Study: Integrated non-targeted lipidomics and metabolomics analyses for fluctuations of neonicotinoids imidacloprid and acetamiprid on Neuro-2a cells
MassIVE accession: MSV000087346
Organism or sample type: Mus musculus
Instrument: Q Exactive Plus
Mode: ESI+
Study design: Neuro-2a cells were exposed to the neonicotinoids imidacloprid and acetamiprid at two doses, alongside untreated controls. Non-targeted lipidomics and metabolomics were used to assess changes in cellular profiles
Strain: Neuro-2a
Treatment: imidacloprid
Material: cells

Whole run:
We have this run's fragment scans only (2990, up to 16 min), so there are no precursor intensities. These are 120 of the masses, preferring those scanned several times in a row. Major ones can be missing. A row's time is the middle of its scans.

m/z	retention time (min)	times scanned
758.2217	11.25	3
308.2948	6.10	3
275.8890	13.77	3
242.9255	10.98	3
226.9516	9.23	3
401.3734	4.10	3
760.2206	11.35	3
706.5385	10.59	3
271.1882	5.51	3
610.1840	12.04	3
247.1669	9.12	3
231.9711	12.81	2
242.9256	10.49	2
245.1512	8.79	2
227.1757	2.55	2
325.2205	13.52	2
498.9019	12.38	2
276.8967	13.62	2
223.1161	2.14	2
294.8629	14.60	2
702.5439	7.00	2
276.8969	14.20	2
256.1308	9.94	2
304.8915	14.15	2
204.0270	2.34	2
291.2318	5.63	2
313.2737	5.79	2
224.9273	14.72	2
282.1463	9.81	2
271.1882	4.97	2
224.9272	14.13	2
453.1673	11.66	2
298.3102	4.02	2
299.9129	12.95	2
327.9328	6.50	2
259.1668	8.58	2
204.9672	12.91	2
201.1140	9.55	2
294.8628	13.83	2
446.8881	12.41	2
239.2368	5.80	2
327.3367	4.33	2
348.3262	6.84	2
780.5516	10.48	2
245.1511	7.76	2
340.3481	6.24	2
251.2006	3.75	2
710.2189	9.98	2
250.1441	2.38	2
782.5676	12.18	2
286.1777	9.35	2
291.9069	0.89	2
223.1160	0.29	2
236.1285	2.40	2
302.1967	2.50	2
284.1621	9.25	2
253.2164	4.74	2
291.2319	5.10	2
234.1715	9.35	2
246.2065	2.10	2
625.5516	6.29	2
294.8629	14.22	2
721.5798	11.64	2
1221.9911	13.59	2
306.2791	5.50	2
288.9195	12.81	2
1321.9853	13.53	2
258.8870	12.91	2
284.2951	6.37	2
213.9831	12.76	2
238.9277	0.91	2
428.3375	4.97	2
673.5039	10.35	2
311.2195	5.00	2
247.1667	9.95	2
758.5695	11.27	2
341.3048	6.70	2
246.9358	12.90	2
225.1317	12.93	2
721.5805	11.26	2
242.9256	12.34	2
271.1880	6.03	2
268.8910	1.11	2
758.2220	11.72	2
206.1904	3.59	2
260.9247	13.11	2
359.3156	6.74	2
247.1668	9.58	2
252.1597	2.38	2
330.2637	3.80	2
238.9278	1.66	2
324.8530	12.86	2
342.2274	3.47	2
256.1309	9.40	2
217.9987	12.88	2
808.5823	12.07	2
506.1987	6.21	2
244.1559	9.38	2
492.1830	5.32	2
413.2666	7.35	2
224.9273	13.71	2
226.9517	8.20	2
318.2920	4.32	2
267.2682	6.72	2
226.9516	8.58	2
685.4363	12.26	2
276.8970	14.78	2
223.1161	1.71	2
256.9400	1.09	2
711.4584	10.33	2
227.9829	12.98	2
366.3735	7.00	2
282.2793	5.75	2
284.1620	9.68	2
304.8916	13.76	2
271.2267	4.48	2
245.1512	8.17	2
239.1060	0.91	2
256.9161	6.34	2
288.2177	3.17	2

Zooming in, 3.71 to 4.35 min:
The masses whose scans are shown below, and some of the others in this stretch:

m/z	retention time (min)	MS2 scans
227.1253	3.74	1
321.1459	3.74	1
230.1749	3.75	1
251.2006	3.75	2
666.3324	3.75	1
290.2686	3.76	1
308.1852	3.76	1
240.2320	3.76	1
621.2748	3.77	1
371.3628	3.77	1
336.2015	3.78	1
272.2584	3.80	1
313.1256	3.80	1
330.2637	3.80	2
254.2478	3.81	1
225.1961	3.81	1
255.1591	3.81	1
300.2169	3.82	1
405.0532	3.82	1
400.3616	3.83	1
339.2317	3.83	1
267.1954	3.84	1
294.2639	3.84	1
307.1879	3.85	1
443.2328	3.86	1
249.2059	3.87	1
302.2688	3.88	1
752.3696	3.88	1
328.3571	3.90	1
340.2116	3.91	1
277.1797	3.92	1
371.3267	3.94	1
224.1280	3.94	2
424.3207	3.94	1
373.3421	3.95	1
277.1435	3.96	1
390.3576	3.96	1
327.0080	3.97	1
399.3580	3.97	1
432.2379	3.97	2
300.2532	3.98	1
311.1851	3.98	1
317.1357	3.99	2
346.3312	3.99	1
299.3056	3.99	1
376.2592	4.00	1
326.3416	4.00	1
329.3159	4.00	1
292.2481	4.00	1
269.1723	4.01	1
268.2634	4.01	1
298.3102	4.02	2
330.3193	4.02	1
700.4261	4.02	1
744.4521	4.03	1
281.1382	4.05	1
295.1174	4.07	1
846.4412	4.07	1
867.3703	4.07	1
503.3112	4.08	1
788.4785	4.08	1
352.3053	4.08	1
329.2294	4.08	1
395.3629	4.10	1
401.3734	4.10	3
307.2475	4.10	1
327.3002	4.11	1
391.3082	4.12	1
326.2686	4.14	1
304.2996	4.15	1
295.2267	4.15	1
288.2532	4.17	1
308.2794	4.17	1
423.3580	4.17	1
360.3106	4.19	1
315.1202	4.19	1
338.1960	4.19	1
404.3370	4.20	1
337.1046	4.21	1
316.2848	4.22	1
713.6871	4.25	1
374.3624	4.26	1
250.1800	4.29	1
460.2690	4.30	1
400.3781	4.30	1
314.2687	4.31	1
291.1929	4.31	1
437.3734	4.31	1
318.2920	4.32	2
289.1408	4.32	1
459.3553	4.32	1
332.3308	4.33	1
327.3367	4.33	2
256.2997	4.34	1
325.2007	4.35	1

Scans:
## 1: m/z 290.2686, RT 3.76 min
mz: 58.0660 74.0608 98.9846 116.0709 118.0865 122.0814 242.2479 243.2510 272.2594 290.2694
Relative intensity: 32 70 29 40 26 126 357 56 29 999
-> C16H36NO3+; most likely C16H35NO3 as [M+H]+. No structure assigned. (p = 0.87).
Possible structures for C16H35NO3 [M+H]+ (probability):
  N,N-bis(2-hydroxyethyl)dodecan-1-amine oxide, CCCCCCCCCCCC[N+]([O-])(CCO)CCO, p=0.49
  something else, p=0.51
Peak formulas, by exact mass:
  290.2694: precursor
  272.2594: C16H34NO2+
  242.2479: C15H32NO+
  122.0814: C4H12NO3+
  118.0865: C5H12NO2+
  116.0709: C5H10NO2+
  74.0608: C3H8NO+
  58.0660: C3H8N+

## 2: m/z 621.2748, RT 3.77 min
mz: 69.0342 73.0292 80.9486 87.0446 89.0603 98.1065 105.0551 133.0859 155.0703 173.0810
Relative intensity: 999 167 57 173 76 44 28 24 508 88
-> Likely CC(O)CC(=O)OC(C)CC(=O)OC(C)CC(=O)OC(C)CC(=O)OC(C)CC(=O)OC(C)CC(=O)OC(C)CC(=O)O (C28H44O15, [M+H]+). (p = 0.73). Likely class: Carboxylic acids and derivatives.
Possible structures for C28H44O15 [M+H]+ (probability):
  CC(O)CC(=O)OC(C)CC(=O)OC(C)CC(=O)OC(C)CC(=O)OC(C)CC(=O)OC(C)CC(=O)OC(C)CC(=O)O, p=0.73
  something else, p=0.27
Peak formulas, by exact mass:
  173.0810: C8H13O4+
  155.0703: C8H11O3+
  89.0603: C4H9O2+
  87.0446: C4H7O2+
  73.0292: C3H5O2+
  69.0342: C4H5O+

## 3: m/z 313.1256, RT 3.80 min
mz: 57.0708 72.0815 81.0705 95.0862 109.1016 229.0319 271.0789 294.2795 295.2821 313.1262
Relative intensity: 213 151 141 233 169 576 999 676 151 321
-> Tentative composition C13H22NaO7+. This spectrum alone may not be enough to confirm it. (p = 0.77).
Peak formulas, by exact mass:
  313.1262: precursor
  271.0789: C10H16NaO7+
  229.0319: C7H10NaO7+
  109.1016: C8H13+
  95.0862: C7H11+
  81.0705: C6H9+
  57.0708: C4H9+

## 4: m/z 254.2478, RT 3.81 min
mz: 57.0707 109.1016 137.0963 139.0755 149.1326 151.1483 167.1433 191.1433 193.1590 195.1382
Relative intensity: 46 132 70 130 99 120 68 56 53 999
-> Tentative composition C16H32NO+. Another ion of the same compound would help confirm this. Much of the strong signal is not assigned to this ion.

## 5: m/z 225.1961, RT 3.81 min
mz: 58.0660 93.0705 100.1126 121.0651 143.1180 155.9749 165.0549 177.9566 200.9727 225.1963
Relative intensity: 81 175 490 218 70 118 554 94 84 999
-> Tentative composition C13H25N2O+. (p = 0.83).
Peak formulas, by exact mass:
  225.1963: precursor
  143.1180: C7H15N2O+
  121.0651: C8H9O+
  100.1126: C6H14N+
  93.0705: C7H9+
  58.0660: C3H8N+

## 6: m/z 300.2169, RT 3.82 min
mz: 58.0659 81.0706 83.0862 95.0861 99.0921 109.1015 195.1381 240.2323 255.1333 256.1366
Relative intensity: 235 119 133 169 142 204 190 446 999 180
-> Tentative composition C16H30NO4+. (p = 0.78).
Peak formulas, by exact mass:
  195.1381: C12H19O2+
  109.1015: C8H13+
  95.0861: C7H11+
  83.0862: C6H11+
  81.0706: C6H9+

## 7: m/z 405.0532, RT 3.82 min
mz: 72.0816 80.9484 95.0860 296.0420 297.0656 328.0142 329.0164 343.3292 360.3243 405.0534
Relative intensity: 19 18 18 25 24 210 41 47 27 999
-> By mass alone: 95.0860 C7H11+, 72.0816 C4H10N+. No formula scored well. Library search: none.

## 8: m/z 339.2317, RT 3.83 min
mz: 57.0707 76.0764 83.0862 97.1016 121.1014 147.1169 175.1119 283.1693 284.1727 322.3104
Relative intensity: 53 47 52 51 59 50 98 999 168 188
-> Tentative composition C23H31O2+. This scan alone may not settle the call. (p = 0.89).
Peak formulas, by exact mass:
  283.1693: C19H23O2+
  175.1119: C12H15O+
  147.1169: C11H15+
  121.1014: C9H13+
  97.1016: C7H13+
  83.0862: C6H11+
  57.0707: C4H9+

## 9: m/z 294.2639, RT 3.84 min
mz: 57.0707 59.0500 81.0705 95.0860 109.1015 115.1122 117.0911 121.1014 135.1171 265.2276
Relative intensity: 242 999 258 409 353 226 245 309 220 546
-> C15H36NO4+; most likely C15H32O4 as [M+NH4]+. No structure assigned. (p = 0.79).
Peak formulas, by exact mass:
  135.1171: C10H15+
  121.1014: C9H13+
  117.0911: C6H13O2+
  115.1122: C7H15O+
  109.1015: C8H13+
  95.0860: C7H11+
  81.0705: C6H9+
  59.0500: C3H7O+
  57.0707: C4H9+

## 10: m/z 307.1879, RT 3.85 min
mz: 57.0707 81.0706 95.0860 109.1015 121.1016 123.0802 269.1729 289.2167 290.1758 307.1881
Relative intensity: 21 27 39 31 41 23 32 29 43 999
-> C16H28NaO4+; most likely C16H28O4 as [M+Na]+. No structure assigned. (p = 0.72).
Peak formulas, by exact mass:
  307.1881: precursor
  269.1729: C13H26NaO4+
  123.0802: C8H11O+
  121.1016: C9H13+
  109.1015: C8H13+
  95.0860: C7H11+
  81.0706: C6H9+
  57.0707: C4H9+

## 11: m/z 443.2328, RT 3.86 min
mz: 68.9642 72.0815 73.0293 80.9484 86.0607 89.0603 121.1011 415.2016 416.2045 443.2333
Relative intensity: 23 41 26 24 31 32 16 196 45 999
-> Tentative composition C28H31N2O3+. This scan alone may not settle the call. (p = 0.75).
Peak formulas, by exact mass:
  443.2333: precursor
  415.2016: C26H27N2O3+
  121.1011: C9H13+
  86.0607: C4H8NO+
  73.0293: C3H5O2+
  72.0815: C4H10N+

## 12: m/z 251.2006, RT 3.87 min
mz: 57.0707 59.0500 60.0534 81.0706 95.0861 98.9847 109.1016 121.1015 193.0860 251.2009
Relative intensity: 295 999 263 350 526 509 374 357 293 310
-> C16H27O2+; most likely C16H26O2 as [M+H]+. No structure assigned. (p = 0.82).
Peak formulas, by exact mass:
  251.2009: precursor
  121.1015: C9H13+
  109.1016: C8H13+
  95.0861: C7H11+
  81.0706: C6H9+
  59.0500: C3H7O+
  57.0707: C4H9+

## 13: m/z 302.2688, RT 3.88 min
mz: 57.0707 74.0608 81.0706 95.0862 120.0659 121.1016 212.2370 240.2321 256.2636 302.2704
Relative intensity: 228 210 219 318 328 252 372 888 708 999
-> Tentative composition C17H36NO3+. (p = 0.88).
Peak formulas, by exact mass:
  302.2704: precursor
  256.2636: C16H34NO+
  240.2321: C15H30NO+
  121.1016: C9H13+
  120.0659: C4H10NO3+
  95.0862: C7H11+
  81.0706: C6H9+
  74.0608: C3H8NO+
  57.0707: C4H9+

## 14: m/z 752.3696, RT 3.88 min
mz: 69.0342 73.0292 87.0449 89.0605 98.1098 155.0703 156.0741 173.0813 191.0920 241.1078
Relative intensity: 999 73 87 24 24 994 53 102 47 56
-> C34H58NO17+; most likely C34H54O17 as [M+NH4]+. No structure assigned. (p = 0.89). Likely class: Carboxylic acids and derivatives.
Possible structures for C34H54O17 [M+NH4]+ (probability):
  CCOC(=O)CC(C)OC(=O)CC(C)OC(=O)CC(C)OC(=O)CC(C)OC(=O)CC(C)OC(=O)CC(C)OC(=O)CC(C)OC(=O)CC(C)O (in silico), p=0.21
  something else, p=0.79
Peak formulas, by exact mass:
  241.1078: C12H17O5+
  191.0920: C8H15O5+
  173.0813: C8H13O4+
  155.0703: C8H11O3+
  87.0449: C4H7O2+
  73.0292: C3H5O2+
  69.0342: C4H5O+

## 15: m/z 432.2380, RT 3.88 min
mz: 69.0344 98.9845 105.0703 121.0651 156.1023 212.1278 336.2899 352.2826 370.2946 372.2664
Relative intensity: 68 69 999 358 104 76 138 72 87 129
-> C24H34NO6+; most likely C24H30O6 as [M+NH4]+. No structure assigned. This scan alone may not settle the call. (p = 0.89).
Peak formulas, by exact mass:
  212.1278: C11H18NO3+
  156.1023: C8H14NO2+
  121.0651: C8H9O+
  105.0703: C8H9+
  69.0344: C4H5O+

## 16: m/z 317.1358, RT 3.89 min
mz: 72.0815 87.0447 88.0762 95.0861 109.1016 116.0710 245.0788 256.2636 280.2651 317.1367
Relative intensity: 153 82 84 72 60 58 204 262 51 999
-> Tentative composition C16H22NaO5+.

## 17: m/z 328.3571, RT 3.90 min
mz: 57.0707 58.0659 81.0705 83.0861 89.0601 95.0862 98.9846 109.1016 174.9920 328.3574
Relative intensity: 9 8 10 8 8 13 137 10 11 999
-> By mass alone: 109.1016 C8H13+, 95.0862 C7H11+, 89.0601 C4H9O2+, 83.0861 C6H11+, 81.0705 C6H9+, 58.0659 C3H8N+, 57.0707 C4H9+. No formula scored well. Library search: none.

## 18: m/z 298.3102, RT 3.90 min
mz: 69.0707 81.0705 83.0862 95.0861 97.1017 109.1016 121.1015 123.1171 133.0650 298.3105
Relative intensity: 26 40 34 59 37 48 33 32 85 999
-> C19H40NO+; most likely C19H36O as [M+NH4]+. No structure assigned. (p = 0.76).
Possible structures for C19H36O [M+NH4]+ (probability):
  nonadec-18-en-2-one, C=CCCCCCCCCCCCCCCCC(C)=O, p=0.11
  something else, p=0.89
Peak formulas, by exact mass:
  298.3105: precursor
  123.1171: C9H15+
  121.1015: C9H13+
  109.1016: C8H13+
  97.1017: C7H13+
  95.0861: C7H11+
  83.0862: C6H11+
  81.0705: C6H9+
  69.0707: C5H9+

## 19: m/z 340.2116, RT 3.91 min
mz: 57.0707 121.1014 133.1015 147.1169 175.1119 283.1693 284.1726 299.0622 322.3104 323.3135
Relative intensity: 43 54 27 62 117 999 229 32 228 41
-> By mass alone: 147.1169 C11H15+, 121.1014 C9H13+. No formula scored well. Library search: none.

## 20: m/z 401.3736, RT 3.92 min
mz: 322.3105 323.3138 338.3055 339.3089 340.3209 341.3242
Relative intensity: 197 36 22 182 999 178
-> Tentatively CCCCCCC(O)CCCCCCCCCCC(=O)NCCC[N+](C)(C)[O-] or a related isomer (C23H48N2O3, [M+H]+). (p = 0.68).
Peak formulas, by exact mass:
  340.3209: C21H42NO2+
  322.3105: C21H40NO+

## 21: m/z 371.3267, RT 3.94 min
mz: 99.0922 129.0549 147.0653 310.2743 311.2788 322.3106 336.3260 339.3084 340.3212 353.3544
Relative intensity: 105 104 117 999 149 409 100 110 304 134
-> By mass alone: 129.0549 C6H9O3+, 99.0922 C5H11N2+. Formula candidates: C21H43N2O3+, score 0.45. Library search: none.

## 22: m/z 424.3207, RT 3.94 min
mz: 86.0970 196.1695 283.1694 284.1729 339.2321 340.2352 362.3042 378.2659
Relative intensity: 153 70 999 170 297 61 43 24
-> Formula candidates: C28H42NO2+, score 0.84. Under C28H42NO2+: fragment formulas: 339.2321 C23H31O2+, 283.1694 C19H23O2+, 196.1695 C12H22NO+, 86.0970 C5H12N+. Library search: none.

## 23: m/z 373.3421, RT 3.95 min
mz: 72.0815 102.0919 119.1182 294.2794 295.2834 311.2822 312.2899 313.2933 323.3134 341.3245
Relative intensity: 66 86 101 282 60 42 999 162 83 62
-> By mass alone: 119.1182 C5H15N2O+, 102.0919 C5H12NO+, 72.0815 C4H10N+. Formula candidates: C21H45N2O3+, score 0.43. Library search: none.

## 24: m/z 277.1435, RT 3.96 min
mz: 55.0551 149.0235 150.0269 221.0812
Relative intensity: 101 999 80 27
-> C16H21O4+; most likely C16H20O4 as [M+H]+. No structure assigned. (p = 0.71).
Possible structures for C16H20O4 [M+H]+ (probability):
  Phthalic acid, isobutyl 2-methylallyl ester, C=C(C)COC(=O)c1ccccc1C(=O)OCC(C)C, p=0.09
  C=C(C)COC(=O)c1ccccc1C(=O)OCCCC (in silico), p=0.04
  something else, p=0.87
Peak formulas, by exact mass:
  149.0235: C8H5O3+
  55.0551: C4H7+

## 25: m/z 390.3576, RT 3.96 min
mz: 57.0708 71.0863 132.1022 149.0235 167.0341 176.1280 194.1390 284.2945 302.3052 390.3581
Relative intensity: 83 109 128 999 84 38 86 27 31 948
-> C22H48NO4+; most likely C22H48NO4 as [M]+. No structure assigned.

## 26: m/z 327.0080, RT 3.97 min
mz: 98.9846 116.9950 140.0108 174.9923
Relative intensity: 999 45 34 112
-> Tentative composition C9H19Cl3O4P+.

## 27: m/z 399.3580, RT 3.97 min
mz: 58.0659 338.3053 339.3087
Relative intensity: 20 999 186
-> Tentative composition C23H47N2O3+. (p = 0.64).
Possible structures for C23H46N2O3 [M+H]+ (probability):
  CCCCCCC(O)CC=CCCCCCCCC(=O)NCCC[N+](C)(C)[O-], p=0.14
  something else, p=0.86
Peak formulas, by exact mass:
  338.3053: C21H40NO2+

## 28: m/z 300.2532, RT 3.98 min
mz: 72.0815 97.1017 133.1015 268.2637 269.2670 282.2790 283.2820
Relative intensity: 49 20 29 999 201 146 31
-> Tentative composition C17H34NO3+.

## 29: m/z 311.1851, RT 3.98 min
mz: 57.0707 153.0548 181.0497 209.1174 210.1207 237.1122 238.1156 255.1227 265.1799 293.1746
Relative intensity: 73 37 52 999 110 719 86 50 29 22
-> C17H27O5+; most likely C17H26O5 as [M+H]+. No structure assigned. (p = 0.82).
Peak formulas, by exact mass:
  255.1227: C13H19O5+
  237.1122: C13H17O4+
  209.1174: C12H17O3+
  181.0497: C9H9O4+
  57.0707: C4H9+

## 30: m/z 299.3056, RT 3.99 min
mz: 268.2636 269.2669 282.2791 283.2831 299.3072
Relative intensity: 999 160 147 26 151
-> Tentatively N-[3-(methylamino)propyl]tetradecanamide, CCCCCCCCCCCCCC(=O)NCCCNC or a related isomer (C18H38N2O, [M+H]+). (p = 0.50).
Peak formulas, by exact mass:
  299.3072: precursor
  282.2791: C18H36NO+
  268.2636: C17H34NO+

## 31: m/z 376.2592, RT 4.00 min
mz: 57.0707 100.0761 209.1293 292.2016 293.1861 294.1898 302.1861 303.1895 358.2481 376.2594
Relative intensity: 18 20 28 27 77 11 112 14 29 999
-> Likely CC(C)(C)C(=O)Nc1cc(NC(=O)C(C)(C)C)cc(NC(=O)C(C)(C)C)c1 (C21H33N3O3, [M+H]+). (p = 0.76). Likely class: Benzene and substituted derivatives.
Possible structures for C21H33N3O3 [M+H]+ (probability):
  CC(C)(C)C(=O)Nc1cc(NC(=O)C(C)(C)C)cc(NC(=O)C(C)(C)C)c1, p=0.76
  something else, p=0.24
Peak formulas, by exact mass:
  376.2594: precursor
  302.1861: C17H24N3O2+
  293.1861: C16H25N2O3+
  209.1293: C11H17N2O2+
  100.0761: C5H10NO+ from *NC(=O)C(C)(C)C
  57.0707: C4H9+ from *C(C)(C)C

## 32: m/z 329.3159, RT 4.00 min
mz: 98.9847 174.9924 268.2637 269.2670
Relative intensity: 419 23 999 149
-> Tentatively N,N-dimethyl-3-(tetradecanoylamino)propan-1-amine oxide, CCCCCCCCCCCCCC(=O)NCCC[N+](C)(C)[O-] or a related isomer (C19H40N2O2, [M+H]+). (p = 0.57).
Peak formulas, by exact mass:
  268.2637: C17H34NO+

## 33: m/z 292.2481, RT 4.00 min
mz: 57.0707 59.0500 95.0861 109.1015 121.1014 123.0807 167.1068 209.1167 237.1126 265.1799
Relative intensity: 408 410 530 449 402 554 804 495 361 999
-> By mass alone: 57.0707 C4H9+. No formula scored well. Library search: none.

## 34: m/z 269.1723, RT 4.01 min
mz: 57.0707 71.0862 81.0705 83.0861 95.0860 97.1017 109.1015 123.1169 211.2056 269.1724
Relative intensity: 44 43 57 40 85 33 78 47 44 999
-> By mass alone: 97.1017 C7H13+, 83.0861 C6H11+, 71.0862 C5H11+, 57.0707 C4H9+. No formula scored well. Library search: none.

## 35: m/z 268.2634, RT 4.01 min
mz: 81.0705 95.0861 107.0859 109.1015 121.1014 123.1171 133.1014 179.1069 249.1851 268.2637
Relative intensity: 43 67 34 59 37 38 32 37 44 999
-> Tentative composition C17H34NO+. Possibly formed in the source. (p = 0.67).
Peak formulas, by exact mass:
  268.2637: precursor
  133.1014: C10H13+
  123.1171: C9H15+
  121.1014: C9H13+
  109.1015: C8H13+
  107.0859: C8H11+
  95.0861: C7H11+
  81.0705: C6H9+

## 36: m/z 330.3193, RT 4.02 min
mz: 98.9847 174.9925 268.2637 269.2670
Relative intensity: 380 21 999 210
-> C19H41N2O2+; most likely C19H40N2O2 as [M+H]+. No structure assigned. (p = 0.80) Likely class: Fatty Acyls. The selected precursor is its M+1 isotope peak.

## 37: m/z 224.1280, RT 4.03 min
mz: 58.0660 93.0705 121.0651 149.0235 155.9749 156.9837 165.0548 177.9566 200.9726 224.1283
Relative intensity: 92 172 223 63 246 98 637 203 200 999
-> Tentative composition C12H18NO3+. (p = 0.76).
Peak formulas, by exact mass:
  224.1283: precursor
  165.0548: C9H9O3+
  121.0651: C8H9O+
  93.0705: C7H9+
  58.0660: C3H8N+

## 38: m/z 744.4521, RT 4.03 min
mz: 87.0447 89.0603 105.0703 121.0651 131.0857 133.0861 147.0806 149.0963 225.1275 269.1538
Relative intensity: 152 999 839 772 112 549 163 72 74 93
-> C38H66NO13+; most likely C38H62O13 as [M+NH4]+. No structure assigned. (p = 0.88).
Peak formulas, by exact mass:
  269.1538: C18H21O2+
  225.1275: C16H17O+
  149.0963: C10H13O+
  147.0806: C10H11O+
  133.0861: C6H13O3+
  131.0857: C10H11+
  121.0651: C8H9O+
  105.0703: C8H9+
  89.0603: C4H9O2+
  87.0447: C4H7O2+

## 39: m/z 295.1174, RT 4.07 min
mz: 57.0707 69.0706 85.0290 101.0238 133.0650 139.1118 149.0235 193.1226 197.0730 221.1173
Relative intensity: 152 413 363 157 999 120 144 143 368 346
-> Tentative composition C15H19O6+. (p = 0.76).
Peak formulas, by exact mass:
  221.1173: C13H17O3+
  193.1226: C12H17O2+
  149.0235: C8H5O3+
  139.1118: C9H15O+
  133.0650: C9H9O+
  101.0238: C4H5O3+
  85.0290: C4H5O2+
  69.0706: C5H9+
  57.0707: C4H9+

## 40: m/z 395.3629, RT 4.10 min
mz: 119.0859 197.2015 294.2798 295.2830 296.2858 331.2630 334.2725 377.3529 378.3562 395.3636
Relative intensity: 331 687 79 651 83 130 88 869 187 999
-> Tentative composition C24H47N2O2+. (p = 0.86).
Peak formulas, by exact mass:
  395.3636: precursor
  377.3529: C24H45N2O+
  294.2798: C19H36NO+
  197.2015: C12H25N2+
  119.0859: C9H11+

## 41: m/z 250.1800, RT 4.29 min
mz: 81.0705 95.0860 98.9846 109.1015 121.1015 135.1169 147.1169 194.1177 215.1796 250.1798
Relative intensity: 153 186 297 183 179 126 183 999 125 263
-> C15H24NO2+; most likely C15H23NO2 as [M+H]+. No structure assigned. (p = 0.78).
Peak formulas, by exact mass:
  250.1798: precursor
  194.1177: C11H16NO2+
  147.1169: C11H15+
  135.1169: C10H15+
  121.1015: C9H13+
  109.1015: C8H13+
  95.0860: C7H11+
  81.0705: C6H9+

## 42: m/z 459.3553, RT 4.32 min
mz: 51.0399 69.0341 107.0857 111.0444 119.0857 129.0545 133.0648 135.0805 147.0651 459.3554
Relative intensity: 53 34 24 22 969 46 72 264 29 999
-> By mass alone: 119.0857 C9H11+. Formula candidates: C23H47N4O5+, score 0.09. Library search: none.

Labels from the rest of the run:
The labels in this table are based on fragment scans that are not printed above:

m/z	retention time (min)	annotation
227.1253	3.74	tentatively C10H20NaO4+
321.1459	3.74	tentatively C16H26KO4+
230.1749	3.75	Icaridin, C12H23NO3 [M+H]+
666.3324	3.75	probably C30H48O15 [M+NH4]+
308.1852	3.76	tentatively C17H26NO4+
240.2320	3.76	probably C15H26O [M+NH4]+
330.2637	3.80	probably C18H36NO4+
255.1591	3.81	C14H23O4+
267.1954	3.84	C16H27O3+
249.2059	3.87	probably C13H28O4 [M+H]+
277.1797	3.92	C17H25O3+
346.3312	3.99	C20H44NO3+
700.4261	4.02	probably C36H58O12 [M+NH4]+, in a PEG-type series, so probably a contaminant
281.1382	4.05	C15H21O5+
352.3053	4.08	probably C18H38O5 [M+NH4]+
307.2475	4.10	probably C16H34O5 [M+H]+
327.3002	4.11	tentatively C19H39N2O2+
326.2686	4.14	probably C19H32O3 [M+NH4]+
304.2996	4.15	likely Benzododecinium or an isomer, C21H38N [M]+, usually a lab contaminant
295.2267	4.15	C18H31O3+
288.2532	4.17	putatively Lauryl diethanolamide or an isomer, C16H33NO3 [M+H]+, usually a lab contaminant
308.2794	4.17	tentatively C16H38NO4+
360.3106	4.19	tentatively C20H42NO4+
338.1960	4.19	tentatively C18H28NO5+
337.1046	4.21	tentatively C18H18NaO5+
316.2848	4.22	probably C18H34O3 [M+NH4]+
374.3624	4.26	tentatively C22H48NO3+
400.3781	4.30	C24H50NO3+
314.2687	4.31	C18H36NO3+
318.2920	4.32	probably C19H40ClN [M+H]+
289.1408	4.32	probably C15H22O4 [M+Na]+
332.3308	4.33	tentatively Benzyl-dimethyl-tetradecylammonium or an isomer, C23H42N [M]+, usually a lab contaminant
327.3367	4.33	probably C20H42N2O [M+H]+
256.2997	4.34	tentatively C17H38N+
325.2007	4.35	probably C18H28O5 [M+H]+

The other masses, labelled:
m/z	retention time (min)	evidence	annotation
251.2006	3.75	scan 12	probably C16H26O2 [M+H]+
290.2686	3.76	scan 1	probably C16H35NO3 [M+H]+
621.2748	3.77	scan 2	likely CC(O)CC(=O)OC(C)CC(=O)OC(C)CC(=O)OC(C)CC(=O)OC(C)CC(=O)OC(C)CC(=O)OC(C)CC(=O)O, C28H44O15 [M+H]+, usually a lab contaminant
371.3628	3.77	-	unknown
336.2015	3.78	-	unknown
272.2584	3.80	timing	probably [M+H-H2O]+ of the molecule that gives 290.2686 (C16H35NO3)
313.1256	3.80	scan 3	tentatively C13H22NaO7+
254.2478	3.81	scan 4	tentatively C16H32NO+ (the spectrum may be mixed)
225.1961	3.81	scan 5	tentatively C13H25N2O+
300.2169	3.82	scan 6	tentatively C16H30NO4+
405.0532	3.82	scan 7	unknown
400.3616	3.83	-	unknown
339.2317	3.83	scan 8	tentatively C23H31O2+
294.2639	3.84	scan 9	probably C15H32O4 [M+NH4]+
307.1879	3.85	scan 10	probably C16H28O4 [M+Na]+
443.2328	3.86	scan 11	tentatively C28H31N2O3+
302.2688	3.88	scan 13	tentatively C17H36NO3+
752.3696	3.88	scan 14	probably C34H54O17 [M+NH4]+
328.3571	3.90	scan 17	unknown
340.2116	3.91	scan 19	unknown
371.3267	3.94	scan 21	unknown
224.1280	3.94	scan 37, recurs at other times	tentatively C12H18NO3+ (perhaps background, or a peak's tail)
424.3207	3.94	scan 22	unknown
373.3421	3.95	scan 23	unknown
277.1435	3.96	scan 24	probably C16H20O4 [M+H]+
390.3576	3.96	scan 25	probably C22H48NO4 [M]+
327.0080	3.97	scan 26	tentatively C9H19Cl3O4P+
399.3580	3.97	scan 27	tentatively C23H47N2O3+
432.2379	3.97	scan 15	probably C24H30O6 [M+NH4]+
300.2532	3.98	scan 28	tentatively C17H34NO3+
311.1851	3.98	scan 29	probably C17H26O5 [M+H]+
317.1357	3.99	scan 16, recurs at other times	tentatively C16H22NaO5+ (perhaps background, or a peak's tail)
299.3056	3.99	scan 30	tentatively N-[3-(methylamino)propyl]tetradecanamide or an isomer, C18H38N2O [M+H]+, usually a lab contaminant
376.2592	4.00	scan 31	likely CC(C)(C)C(=O)Nc1cc(NC(=O)C(C)(C)C)cc(NC(=O)C(C)(C)C)c1, C21H33N3O3 [M+H]+, usually a lab contaminant
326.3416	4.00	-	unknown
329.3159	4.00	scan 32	tentatively N,N-dimethyl-3-(tetradecanoylamino)propan-1-amine oxide or an isomer, C19H40N2O2 [M+H]+, usually a lab contaminant
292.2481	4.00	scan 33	unknown
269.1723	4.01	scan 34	unknown
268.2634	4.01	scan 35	tentatively C17H34NO+
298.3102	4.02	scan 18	probably C19H36O [M+NH4]+
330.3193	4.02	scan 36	perhaps an isotope peak of C19H41N2O2+
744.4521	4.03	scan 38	probably C38H62O13 [M+NH4]+, in a PEG-type series, so probably a contaminant
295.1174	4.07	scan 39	tentatively C15H19O6+
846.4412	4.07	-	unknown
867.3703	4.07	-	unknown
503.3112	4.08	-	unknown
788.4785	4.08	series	likely an ethoxylated polymer, one of a series 44.026 Da apart in neutral mass
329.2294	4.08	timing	probably [M+Na]+ of the molecule that gives 307.2475 (C16H34O5)
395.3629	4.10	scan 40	tentatively C24H47N2O2+
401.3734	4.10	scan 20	tentatively CCCCCCC(O)CCCCCCCCCCC(=O)NCCC[N+](C)(C)[O-] or an isomer, C23H48N2O3 [M+H]+
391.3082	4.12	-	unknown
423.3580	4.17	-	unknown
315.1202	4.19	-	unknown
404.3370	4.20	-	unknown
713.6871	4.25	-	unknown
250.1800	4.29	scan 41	probably C15H23NO2 [M+H]+
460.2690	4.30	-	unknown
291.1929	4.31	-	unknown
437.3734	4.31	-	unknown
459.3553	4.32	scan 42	unknown

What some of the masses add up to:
- At 3.76 min, 2 masses probably come from one molecule, C16H35NO3: 290.2686 [M+H]+ and 272.2584 [M+H-H2O]+.
- At 4.10 min, 2 masses probably come from one molecule, C16H34O5: 307.2475 [M+H]+ and 329.2294 [M+Na]+.